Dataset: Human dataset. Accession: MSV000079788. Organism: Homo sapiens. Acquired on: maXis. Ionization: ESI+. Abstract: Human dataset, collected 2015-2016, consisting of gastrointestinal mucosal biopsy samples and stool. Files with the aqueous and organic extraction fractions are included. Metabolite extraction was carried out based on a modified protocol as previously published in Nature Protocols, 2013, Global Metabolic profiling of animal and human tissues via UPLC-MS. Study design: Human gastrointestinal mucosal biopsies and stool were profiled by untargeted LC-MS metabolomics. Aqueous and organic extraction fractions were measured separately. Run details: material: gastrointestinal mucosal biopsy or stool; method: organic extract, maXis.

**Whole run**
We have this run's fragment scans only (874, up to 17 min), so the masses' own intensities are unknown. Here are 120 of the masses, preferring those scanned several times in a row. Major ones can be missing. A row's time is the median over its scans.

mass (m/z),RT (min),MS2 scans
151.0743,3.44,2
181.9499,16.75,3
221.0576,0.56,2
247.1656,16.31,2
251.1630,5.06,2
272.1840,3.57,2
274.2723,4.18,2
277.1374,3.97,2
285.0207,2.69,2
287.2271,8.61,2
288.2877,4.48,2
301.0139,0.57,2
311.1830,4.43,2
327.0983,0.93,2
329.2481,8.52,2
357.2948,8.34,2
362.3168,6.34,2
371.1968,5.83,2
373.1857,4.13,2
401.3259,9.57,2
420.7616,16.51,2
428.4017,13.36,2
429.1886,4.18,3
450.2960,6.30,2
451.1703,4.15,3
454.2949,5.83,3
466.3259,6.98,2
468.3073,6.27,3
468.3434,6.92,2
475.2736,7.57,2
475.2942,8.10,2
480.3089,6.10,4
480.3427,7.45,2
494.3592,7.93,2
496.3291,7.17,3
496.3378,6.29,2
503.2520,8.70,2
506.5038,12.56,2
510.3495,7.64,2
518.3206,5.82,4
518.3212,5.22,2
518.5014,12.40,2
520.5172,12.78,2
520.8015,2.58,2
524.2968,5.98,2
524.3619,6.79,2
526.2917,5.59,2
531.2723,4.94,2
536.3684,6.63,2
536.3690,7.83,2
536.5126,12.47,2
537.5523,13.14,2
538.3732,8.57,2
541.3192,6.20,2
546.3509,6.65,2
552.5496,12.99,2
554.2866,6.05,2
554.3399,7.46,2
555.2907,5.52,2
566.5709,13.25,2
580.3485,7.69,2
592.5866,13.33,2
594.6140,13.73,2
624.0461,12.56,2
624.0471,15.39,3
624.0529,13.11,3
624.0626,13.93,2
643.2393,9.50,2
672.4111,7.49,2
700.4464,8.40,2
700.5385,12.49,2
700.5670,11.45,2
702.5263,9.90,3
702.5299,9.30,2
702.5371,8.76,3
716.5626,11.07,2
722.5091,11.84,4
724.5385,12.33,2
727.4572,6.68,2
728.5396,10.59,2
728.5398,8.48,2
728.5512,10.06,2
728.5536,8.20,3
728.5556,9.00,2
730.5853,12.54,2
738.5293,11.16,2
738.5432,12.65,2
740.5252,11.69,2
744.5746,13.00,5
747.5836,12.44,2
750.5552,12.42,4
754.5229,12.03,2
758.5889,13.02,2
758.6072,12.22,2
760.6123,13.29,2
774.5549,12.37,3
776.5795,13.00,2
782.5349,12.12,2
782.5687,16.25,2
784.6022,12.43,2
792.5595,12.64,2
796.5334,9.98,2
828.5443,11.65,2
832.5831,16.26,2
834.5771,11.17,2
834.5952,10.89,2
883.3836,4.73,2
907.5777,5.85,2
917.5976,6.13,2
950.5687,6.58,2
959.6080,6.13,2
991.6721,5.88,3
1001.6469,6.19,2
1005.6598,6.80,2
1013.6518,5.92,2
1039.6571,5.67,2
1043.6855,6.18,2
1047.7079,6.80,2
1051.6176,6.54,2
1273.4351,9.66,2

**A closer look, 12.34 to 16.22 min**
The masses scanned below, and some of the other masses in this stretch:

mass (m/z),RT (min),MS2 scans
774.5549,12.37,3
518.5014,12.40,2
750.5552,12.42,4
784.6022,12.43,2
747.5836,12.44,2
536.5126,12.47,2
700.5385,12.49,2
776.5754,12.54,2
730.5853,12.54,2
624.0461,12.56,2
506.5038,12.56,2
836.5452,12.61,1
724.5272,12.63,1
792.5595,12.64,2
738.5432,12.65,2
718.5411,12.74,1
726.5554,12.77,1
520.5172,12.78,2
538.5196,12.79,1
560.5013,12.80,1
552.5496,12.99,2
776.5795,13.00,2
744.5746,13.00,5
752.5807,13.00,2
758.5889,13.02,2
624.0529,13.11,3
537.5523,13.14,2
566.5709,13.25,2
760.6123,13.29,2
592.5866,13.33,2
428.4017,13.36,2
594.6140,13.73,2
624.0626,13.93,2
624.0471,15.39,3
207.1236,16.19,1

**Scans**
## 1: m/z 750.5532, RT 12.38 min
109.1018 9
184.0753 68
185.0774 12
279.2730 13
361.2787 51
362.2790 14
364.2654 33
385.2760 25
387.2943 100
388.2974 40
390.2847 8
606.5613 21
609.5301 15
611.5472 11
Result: Losses from the precursor: C2H8NO4P to 609.5301. By mass alone: 109.1018 C8H13+.

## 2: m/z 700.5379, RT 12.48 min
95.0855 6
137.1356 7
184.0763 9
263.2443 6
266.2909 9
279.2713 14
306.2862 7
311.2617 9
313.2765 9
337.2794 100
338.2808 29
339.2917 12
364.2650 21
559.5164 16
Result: Losses from the precursor: C2H8NO4P to 559.5164. By mass alone: 95.0855 C7H11+.

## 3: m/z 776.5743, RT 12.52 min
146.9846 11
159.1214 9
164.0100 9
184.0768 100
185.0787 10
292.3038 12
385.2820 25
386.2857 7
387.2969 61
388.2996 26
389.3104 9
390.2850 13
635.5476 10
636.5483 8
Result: Ion formula probably C42H83NO9P+. This scan alone may not settle the call. Estimated probability 0.64.
Peaks: 146.9846 C4H4O4P+; 164.0100 C4H7NO4P+; 385.2820 C22H42O3P+; 390.2850 C20H40NO6+

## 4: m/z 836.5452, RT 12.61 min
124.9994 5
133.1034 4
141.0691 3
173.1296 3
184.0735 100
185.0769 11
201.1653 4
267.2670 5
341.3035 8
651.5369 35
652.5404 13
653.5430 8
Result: Fragments are those of a phosphatidylserine. Mass fits PS 40:6, C46H78NO10P, as [M+H]+.
Peaks: 267.2670 C18H35O+; 341.3035 C21H41O3+

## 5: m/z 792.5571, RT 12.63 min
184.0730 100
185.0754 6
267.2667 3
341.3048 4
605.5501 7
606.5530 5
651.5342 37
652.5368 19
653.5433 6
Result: Ion formula C45H79NO8P+; adduct and structure open. Estimated probability 0.97. Likely class: Glycerophospholipids.
Peaks: 341.3048 C21H41O3+; 605.5501 C39H73O4+ (C6H6NO4P lost); 651.5342 C43H71O4+ (C2H8NO4P lost)

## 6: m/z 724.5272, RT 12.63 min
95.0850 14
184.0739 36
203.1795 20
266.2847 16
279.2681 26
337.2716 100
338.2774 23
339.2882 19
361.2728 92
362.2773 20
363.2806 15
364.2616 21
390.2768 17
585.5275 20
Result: Ion formula C41H75NO7P+; adduct and structure open. Estimated probability 1.00. Likely class: Glycerophospholipids.
Peaks: 95.0850 C7H11+; 203.1795 C15H23+; 266.2847 C18H36N+; 279.2681 C19H35O+; 337.2716 C21H37O3+; 339.2882 C21H39O3+; 361.2728 C23H37O3+

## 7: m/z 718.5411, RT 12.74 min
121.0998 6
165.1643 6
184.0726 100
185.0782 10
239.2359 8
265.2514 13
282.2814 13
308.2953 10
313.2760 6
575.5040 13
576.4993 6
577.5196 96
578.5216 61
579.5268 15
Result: Ion formula C39H77NO8P+; adduct and structure open. Estimated probability 1.00. Likely class: Glycerophospholipids.
Peaks: 121.0998 C9H13+; 165.1643 C12H21+; 239.2359 C16H31O+; 265.2514 C18H33O+; 308.2953 C20H38NO+; 575.5040 C37H67O4+; 576.4993 C36H66NO4+; 577.5196 C37H69O4+ (C2H8NO4P lost); 578.5216 C33H73NO4P+ (C6H4O4 lost)

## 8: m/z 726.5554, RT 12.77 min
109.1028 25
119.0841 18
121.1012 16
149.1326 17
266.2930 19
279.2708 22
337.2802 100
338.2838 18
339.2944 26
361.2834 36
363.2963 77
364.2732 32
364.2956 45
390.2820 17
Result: By mass alone: 149.1326 C11H17+, 121.1012 C9H13+.

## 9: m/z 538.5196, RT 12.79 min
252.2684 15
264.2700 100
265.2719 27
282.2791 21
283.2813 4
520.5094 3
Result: The fragments point to ceramide: Cer 18:1;O2/16:0, C34H67NO3, [M+H]+.
Peaks: 252.2684 C17H34N+; 282.2791 C18H36NO+

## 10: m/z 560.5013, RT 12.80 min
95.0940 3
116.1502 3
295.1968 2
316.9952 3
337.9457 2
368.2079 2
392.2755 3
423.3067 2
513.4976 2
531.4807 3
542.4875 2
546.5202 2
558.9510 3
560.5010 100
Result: Comes out with scan 9, and the two masses fit one molecule, C34H67NO3, as [M+H]+ there and [M+Na]+ here. That would make the ion C34H67NNaO3+.

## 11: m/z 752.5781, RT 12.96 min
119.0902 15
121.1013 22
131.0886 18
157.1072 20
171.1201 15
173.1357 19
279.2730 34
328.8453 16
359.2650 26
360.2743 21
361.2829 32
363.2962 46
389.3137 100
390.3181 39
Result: By mass alone: 121.1013 C9H13+.

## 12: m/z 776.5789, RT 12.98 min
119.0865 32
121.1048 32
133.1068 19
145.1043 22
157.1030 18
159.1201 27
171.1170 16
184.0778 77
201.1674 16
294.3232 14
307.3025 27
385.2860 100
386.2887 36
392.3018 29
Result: By mass alone: 171.1170 C13H15+.

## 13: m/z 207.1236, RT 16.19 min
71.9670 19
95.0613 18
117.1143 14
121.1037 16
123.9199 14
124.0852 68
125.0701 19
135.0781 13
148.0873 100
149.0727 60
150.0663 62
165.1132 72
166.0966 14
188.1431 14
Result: Ion formula probably C10H15N4O+.

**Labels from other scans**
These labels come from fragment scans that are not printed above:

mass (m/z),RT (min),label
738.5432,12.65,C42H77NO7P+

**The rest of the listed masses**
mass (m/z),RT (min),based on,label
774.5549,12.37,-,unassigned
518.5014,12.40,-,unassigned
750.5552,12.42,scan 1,unassigned
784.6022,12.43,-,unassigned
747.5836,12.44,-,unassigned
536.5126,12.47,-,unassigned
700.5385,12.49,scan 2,unassigned
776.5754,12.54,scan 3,tentatively C42H83NO9P+
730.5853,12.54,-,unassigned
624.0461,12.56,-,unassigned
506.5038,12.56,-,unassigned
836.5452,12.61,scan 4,"PS 40:6, C46H78NO10P [M+H]+"
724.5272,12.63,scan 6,C41H75NO7P+
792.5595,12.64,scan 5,C45H79NO8P+
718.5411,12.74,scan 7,C39H77NO8P+
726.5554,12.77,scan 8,unassigned
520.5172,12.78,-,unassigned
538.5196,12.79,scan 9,"Cer 18:1;O2/16:0, C34H67NO3 [M+H]+"
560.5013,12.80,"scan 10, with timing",probably [M+Na]+ of the molecule that gives 538.5196 (Cer 18:1;O2/16:0)
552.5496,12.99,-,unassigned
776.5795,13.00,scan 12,unassigned
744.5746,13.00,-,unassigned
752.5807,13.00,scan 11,unassigned
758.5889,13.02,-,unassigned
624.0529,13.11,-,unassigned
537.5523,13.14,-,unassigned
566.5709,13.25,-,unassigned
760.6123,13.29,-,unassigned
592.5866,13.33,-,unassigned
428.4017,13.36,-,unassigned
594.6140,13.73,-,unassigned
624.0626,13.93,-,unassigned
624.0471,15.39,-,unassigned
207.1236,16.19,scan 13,tentatively C10H15N4O+

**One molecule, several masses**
- At 12.79 min, 2 masses probably come from one molecule, Cer 18:1;O2/16:0 (C34H67NO3): 538.5196 [M+H]+ and 560.5013 [M+Na]+.